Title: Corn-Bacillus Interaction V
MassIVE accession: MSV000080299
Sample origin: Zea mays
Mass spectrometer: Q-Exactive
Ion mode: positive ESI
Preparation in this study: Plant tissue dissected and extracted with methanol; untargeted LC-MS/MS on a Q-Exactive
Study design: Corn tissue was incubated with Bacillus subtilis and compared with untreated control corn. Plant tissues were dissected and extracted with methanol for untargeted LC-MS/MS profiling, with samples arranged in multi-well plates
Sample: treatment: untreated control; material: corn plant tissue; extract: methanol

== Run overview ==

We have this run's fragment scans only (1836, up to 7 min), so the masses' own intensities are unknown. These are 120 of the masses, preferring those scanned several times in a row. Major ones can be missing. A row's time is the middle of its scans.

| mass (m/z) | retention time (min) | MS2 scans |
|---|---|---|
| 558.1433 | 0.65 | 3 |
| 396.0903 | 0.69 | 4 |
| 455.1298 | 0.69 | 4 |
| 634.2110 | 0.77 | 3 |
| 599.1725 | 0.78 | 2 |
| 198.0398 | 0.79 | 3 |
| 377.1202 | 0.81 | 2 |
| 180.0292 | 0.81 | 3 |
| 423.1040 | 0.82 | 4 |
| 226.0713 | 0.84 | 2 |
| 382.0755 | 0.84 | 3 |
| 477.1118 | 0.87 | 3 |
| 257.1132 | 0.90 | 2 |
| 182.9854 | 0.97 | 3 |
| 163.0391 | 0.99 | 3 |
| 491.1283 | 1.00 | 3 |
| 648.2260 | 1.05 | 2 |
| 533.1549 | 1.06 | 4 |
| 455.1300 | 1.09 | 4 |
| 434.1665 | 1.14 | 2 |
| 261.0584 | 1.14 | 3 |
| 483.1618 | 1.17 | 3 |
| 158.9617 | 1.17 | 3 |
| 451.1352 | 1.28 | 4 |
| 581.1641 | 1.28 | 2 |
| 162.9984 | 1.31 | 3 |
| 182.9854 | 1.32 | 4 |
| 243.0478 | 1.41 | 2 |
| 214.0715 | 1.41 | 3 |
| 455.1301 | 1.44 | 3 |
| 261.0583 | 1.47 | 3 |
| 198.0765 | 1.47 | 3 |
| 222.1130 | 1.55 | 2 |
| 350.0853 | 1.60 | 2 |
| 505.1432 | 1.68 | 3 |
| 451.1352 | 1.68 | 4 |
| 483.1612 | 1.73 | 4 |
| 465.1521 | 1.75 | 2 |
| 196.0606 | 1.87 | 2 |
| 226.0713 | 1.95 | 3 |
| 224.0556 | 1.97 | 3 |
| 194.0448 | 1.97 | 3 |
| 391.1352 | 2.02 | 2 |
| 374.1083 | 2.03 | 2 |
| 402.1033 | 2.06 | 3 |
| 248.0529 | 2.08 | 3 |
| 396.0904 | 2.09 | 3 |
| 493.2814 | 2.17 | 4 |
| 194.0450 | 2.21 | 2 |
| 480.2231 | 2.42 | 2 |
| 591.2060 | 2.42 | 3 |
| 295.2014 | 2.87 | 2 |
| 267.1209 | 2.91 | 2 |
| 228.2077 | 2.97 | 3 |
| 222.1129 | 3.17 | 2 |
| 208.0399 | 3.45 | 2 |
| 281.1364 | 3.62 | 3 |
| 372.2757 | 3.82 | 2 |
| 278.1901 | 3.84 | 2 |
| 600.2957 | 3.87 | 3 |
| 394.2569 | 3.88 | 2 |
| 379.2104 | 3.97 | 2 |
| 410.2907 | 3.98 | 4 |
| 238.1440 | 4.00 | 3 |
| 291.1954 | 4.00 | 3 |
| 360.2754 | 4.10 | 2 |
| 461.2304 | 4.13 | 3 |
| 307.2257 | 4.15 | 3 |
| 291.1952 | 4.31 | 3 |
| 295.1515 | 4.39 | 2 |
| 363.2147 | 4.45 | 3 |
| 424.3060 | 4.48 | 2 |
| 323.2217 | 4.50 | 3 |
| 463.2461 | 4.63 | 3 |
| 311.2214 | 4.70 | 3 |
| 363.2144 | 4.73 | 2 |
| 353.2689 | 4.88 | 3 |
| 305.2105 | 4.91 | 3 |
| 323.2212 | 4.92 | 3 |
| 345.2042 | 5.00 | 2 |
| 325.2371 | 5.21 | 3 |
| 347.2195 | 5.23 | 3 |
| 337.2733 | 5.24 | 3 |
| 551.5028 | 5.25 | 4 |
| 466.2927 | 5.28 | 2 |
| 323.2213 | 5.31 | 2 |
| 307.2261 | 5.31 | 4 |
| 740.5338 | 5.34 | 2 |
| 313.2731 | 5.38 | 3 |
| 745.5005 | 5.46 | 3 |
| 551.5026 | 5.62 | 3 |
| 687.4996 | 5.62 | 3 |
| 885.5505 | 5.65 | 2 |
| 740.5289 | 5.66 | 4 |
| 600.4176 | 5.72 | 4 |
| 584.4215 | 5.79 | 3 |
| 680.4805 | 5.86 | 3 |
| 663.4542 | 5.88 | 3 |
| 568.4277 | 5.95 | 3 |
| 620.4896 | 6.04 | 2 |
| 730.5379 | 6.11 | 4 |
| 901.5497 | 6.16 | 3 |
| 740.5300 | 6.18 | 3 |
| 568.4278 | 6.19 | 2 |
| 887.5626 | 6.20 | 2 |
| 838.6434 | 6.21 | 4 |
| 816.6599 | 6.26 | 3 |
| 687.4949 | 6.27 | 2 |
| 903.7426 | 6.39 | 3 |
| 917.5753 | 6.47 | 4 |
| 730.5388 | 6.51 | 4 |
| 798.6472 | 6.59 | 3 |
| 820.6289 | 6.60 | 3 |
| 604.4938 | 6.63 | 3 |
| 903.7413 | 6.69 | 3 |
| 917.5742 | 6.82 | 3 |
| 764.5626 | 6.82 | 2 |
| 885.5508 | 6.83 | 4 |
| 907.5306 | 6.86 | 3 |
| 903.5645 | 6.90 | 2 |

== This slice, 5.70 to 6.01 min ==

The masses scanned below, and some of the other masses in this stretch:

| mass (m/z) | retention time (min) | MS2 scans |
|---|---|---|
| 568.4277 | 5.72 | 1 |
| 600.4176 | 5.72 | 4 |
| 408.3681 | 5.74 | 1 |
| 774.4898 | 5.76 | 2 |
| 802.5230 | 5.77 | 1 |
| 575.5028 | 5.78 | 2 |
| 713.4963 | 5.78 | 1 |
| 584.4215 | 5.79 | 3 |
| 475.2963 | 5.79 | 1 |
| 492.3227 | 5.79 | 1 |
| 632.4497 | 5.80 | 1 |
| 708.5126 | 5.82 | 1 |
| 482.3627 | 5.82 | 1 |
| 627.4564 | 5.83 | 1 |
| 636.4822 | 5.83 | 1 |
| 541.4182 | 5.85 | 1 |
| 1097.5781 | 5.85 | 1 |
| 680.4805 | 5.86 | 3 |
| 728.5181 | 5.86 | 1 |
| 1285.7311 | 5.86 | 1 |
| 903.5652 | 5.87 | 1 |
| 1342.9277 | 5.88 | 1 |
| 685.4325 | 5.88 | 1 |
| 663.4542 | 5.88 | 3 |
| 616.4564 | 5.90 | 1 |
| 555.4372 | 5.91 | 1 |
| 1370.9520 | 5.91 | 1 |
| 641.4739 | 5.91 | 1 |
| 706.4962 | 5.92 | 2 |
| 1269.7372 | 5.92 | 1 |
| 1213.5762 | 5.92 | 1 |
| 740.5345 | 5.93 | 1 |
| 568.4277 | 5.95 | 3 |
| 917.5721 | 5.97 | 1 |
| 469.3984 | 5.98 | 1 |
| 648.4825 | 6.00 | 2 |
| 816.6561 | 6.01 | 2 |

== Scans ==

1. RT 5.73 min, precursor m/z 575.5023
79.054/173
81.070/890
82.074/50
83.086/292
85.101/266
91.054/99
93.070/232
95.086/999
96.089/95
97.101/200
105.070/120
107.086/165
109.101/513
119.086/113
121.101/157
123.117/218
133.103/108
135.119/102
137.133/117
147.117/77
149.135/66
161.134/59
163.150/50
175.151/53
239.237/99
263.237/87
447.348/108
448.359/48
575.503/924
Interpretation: Tentative composition C37H67O4+. The call may need more than this one scan. Confidence 0.63.

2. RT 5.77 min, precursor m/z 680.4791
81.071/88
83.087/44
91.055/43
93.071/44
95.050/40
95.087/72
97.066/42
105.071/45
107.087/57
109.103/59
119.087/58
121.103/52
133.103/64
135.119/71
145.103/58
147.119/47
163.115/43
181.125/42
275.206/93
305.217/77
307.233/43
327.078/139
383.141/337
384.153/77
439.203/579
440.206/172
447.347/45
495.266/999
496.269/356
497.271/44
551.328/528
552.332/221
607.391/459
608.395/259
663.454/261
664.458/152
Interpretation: [M+NH4]+ of C42H63O4P, probably Tris(2,4-di-tert-butylphenyl)phosphate, CC(C)(C)c1ccc(OP(=O)(Oc2ccc(C(C)(C)C)cc2C(C)(C)C)Oc2ccc(C(C)(C)C)cc2C(C)(C)C)c(C(C)(C)C)c1. Confidence 0.82.
Structure candidates for C42H63O4P [M+NH4]+, most likely first: Tris(2,4-di-tert-butylphenyl)phosphate, CC(C)(C)c1ccc(OP(=O)(Oc2ccc(C(C)(C)C)cc2C(C)(C)C)Oc2ccc(C(C)(C)C)cc2C(C)(C)C)c(C(C)(C)C)c1 (0.82); something else (0.18)

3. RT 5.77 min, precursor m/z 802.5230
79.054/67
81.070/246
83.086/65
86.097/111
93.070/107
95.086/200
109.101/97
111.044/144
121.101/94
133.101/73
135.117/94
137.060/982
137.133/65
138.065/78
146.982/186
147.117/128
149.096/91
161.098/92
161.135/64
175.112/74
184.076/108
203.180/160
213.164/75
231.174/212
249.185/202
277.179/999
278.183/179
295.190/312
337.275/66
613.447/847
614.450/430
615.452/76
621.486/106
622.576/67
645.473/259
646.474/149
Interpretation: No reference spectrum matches. Formula: undetermined. Small ions: 147.117 C11H15+, 95.086 C7H11+, 93.070 C7H9+, 86.097 C5H12N+, 81.070 C6H9+.

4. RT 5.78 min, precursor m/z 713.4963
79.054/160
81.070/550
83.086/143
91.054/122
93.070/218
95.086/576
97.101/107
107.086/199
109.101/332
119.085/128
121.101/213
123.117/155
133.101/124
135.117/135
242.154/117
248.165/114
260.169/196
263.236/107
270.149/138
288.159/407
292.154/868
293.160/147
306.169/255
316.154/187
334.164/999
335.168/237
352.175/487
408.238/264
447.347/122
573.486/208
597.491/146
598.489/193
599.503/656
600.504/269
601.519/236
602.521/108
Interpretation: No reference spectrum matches. Formula: undetermined. Small ions: 121.101 C9H13+, 109.101 C8H13+, 95.086 C7H11+, 93.070 C7H9+, 81.070 C6H9+.

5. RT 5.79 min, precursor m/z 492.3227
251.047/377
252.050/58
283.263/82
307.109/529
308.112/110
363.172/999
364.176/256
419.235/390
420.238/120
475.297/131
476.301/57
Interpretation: Tentatively bis(2,4-ditert-butylphenyl) hydrogen phosphate, CC(C)(C)c1ccc(OP(=O)(O)Oc2ccc(C(C)(C)C)cc2C(C)(C)C)c(C(C)(C)C)c1 (C28H43O4P, [M+NH4]+). Confidence 0.64. Class: Organic phosphoric acids and derivatives.
Structure candidates for C28H43O4P [M+NH4]+, most likely first: bis(2,4-ditert-butylphenyl) hydrogen phosphate, CC(C)(C)c1ccc(OP(=O)(O)Oc2ccc(C(C)(C)C)cc2C(C)(C)C)c(C(C)(C)C)c1 (0.64); bis(2,6-ditert-butylphenyl) hydrogen phosphate, CC(C)(C)c1cccc(C(C)(C)C)c1OP(=O)(O)Oc1c(C(C)(C)C)cccc1C(C)(C)C (0.04); bis(3,5-ditert-butylphenyl) hydrogen phosphate, CC(C)(C)c1cc(OP(=O)(O)Oc2cc(C(C)(C)C)cc(C(C)(C)C)c2)cc(C(C)(C)C)c1 (0.03); something else (0.29)

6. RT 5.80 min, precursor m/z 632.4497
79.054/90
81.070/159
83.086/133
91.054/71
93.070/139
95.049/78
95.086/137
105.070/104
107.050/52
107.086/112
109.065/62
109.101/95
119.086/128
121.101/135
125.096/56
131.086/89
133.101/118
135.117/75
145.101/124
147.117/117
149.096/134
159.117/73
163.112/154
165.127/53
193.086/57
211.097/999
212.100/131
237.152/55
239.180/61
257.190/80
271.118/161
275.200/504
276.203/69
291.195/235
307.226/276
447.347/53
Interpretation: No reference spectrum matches. Ranked ion formulas (unconfirmed): C37H62NO7+, score 0.23. Small ions: 121.101 C9H13+, 95.086 C7H11+, 93.070 C7H9+, 83.086 C6H11+, 81.070 C6H9+.

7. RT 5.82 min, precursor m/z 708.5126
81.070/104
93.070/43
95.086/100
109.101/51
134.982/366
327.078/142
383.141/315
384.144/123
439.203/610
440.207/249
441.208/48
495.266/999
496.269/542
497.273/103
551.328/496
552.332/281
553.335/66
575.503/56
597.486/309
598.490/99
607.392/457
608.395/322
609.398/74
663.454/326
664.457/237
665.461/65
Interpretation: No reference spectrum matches. Formula: undetermined. Precursor loses C2H7N to 663.454. Small ions: 109.101 C8H13+, 95.086 C7H11+, 81.070 C6H9+.

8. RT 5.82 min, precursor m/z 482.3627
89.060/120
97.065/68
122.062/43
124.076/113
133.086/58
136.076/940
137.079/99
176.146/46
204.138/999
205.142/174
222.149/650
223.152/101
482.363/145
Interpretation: Tentative composition C31H48NO3+. This ion alone may not settle the call. Confidence 0.90.

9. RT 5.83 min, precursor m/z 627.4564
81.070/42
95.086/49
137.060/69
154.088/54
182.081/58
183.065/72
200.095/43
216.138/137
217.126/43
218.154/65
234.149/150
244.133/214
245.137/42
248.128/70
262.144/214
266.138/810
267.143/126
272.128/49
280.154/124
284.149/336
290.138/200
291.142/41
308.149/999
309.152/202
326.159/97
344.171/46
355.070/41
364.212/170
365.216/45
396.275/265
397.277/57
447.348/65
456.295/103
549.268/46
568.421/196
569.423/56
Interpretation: Tentative composition C34H63N2O8+. Confidence 0.56.

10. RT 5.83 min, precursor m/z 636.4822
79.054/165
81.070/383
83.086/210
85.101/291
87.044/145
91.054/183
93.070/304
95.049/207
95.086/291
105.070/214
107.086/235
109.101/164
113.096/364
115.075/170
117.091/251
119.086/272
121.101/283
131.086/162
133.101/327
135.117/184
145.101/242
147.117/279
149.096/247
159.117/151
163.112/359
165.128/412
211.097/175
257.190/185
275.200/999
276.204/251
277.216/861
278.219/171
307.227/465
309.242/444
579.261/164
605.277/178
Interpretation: Tentative composition C37H66NO7+. Confidence 0.61.

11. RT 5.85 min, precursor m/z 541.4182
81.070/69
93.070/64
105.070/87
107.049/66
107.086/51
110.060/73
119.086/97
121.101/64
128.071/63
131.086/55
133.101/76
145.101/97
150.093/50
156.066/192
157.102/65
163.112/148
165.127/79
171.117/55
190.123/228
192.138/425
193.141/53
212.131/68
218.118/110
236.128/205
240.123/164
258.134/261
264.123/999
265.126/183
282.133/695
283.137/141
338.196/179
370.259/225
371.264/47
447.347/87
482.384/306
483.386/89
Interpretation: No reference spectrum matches. Formula: undetermined. Small ions: 145.101 C11H13+, 133.101 C10H13+, 119.086 C9H11+, 105.070 C8H9+, 81.070 C6H9+.

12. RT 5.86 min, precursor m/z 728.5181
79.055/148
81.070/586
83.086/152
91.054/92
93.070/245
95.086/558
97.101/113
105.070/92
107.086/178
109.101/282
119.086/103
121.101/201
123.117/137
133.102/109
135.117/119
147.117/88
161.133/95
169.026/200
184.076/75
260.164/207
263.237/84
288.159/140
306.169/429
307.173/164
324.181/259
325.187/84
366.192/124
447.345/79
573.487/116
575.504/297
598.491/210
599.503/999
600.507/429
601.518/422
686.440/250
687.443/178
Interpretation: Tentative composition C40H75NO8P+. A better scan would help confirm this. Confidence 0.67.
Structure candidates for C40H71O8P [M+NH4]+, most likely first: CCCCCC=CCC=CCCCCCCCC(=O)OCC(COP(=O)(O)OC)OC(=O)CCCCCCCC=CCC=CCCCCC (0.08); something else (0.92)

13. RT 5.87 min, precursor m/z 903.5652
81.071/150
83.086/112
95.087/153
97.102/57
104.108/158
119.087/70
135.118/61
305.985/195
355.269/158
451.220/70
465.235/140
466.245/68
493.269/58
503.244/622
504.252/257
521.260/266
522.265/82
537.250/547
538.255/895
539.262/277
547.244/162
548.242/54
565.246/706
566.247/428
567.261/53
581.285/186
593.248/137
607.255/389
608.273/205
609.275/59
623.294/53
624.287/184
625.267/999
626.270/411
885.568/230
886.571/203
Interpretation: Tentative composition C55H75N4O7+. A better scan would help confirm this. Confidence 0.76.
Structure candidates for C55H74N4O7 [M+H]+, most likely first: C=Cc1c(C)c2cc3nc(c4c5nc(cc6[nH]c(cc1[nH]2)c(C)c6CC)C(C)=C5C(=O)OC4(O)C(=O)OC)C(CCC(=O)OCC=C(C)CCCC(C)CCCC(C)CCCC(C)C)C3C (0.10); something else (0.90)

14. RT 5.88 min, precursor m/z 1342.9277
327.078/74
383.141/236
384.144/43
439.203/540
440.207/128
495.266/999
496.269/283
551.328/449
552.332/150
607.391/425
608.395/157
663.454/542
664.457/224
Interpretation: Comes out with scan 2, and the two masses fit one molecule, C42H63O4P, as [M+NH4]+ there and [2M+NH4]+ here. That would make the ion C84H130NO8P2+.

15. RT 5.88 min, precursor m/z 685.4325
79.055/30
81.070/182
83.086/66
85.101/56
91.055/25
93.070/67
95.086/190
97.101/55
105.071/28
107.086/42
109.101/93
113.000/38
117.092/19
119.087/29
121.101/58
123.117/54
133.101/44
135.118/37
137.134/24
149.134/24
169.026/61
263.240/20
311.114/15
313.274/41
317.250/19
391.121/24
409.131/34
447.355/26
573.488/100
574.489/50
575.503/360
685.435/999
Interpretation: Elutes with scan 2, and the two masses fit one molecule, C42H63O4P, as [M+NH4]+ there and [M+Na]+ here. That would make the ion C42H63NaO4P+.

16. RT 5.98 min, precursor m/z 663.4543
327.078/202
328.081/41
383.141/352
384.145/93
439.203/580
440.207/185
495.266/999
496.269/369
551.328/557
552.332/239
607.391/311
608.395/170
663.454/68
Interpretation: This mass peaks at the same time as that of scan 2, and together they fit one molecule, C42H63O4P, as [M+NH4]+ there and [M+H]+ here. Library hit: Tris(2,4-di-tert-butylphenyl)phosphate; C42H63O4P; [M+H]+; CC(C)(C)c1ccc(OP(=O)(Oc2ccc(C(C)(C)C)cc2C(C)(C)C)Oc2ccc(C(C)(C)C)cc2C(C)(C)C)c(C(C)(C)C)c1.

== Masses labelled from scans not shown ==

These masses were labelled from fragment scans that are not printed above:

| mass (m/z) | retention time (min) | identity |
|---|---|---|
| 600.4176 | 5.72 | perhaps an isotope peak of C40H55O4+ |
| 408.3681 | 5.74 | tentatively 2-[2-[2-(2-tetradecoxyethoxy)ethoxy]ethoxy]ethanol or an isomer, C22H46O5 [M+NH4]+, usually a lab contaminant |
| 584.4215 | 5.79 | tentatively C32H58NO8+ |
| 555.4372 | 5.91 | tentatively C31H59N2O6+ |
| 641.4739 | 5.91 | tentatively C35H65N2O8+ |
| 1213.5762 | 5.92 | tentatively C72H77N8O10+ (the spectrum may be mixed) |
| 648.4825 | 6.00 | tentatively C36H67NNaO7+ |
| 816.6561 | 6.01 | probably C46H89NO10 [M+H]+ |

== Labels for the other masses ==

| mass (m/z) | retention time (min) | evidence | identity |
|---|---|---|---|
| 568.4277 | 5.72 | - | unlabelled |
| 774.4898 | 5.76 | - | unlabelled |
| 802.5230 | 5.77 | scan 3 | unlabelled |
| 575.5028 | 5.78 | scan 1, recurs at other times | tentatively C37H67O4+ (perhaps background, or a peak's tail) |
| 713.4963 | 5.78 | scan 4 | unlabelled |
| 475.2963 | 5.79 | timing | probably [M+H]+ of the molecule that gives 492.3227 (C28H43O4P), usually a lab contaminant |
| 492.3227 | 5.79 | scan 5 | tentatively bis(2,4-ditert-butylphenyl) hydrogen phosphate, C28H43O4P [M+NH4]+, usually a lab contaminant |
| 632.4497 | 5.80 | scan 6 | unlabelled |
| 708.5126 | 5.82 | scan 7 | unlabelled |
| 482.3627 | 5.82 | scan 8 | tentatively C31H48NO3+ |
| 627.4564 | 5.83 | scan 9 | tentatively C34H63N2O8+ |
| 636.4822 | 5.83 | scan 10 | tentatively C37H66NO7+ |
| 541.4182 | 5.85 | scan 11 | unlabelled |
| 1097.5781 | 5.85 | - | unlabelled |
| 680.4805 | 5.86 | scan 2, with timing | probably [M+NH4]+ of the molecule that gives 663.4542 (putatively Tris(2,4-di-tert-butylphenyl)phosphate), usually a lab contaminant |
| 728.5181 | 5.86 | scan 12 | tentatively C40H75NO8P+ |
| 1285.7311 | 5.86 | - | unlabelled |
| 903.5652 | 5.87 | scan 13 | tentatively C55H75N4O7+ |
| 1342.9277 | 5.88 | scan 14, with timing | probably [2M+NH4]+ of the molecule that gives 663.4542 (putatively Tris(2,4-di-tert-butylphenyl)phosphate), usually a lab contaminant |
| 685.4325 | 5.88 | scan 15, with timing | probably [M+Na]+ of the molecule that gives 663.4542 (putatively Tris(2,4-di-tert-butylphenyl)phosphate), usually a lab contaminant |
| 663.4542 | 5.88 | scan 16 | putatively Tris(2,4-di-tert-butylphenyl)phosphate, C42H63O4P [M+H]+, usually a lab contaminant |
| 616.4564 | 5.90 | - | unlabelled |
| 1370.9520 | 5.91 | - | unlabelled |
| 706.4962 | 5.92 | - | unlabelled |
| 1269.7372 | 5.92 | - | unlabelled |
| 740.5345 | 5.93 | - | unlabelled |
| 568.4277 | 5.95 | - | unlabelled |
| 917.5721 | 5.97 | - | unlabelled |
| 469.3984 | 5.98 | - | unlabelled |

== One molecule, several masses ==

- At 5.79 min, 2 masses probably come from one molecule, tentatively bis(2,4-ditert-butylphenyl) hydrogen phosphate (C28H43O4P), usually a lab contaminant: 492.3227 [M+NH4]+ and 475.2963 [M+H]+.
- At 5.88 min, 4 masses probably come from one molecule, putatively Tris(2,4-di-tert-butylphenyl)phosphate (C42H63O4P), usually a lab contaminant: 663.4542 [M+H]+, 685.4325 [M+Na]+, 680.4805 [M+NH4]+ and 1342.9277 [2M+NH4]+.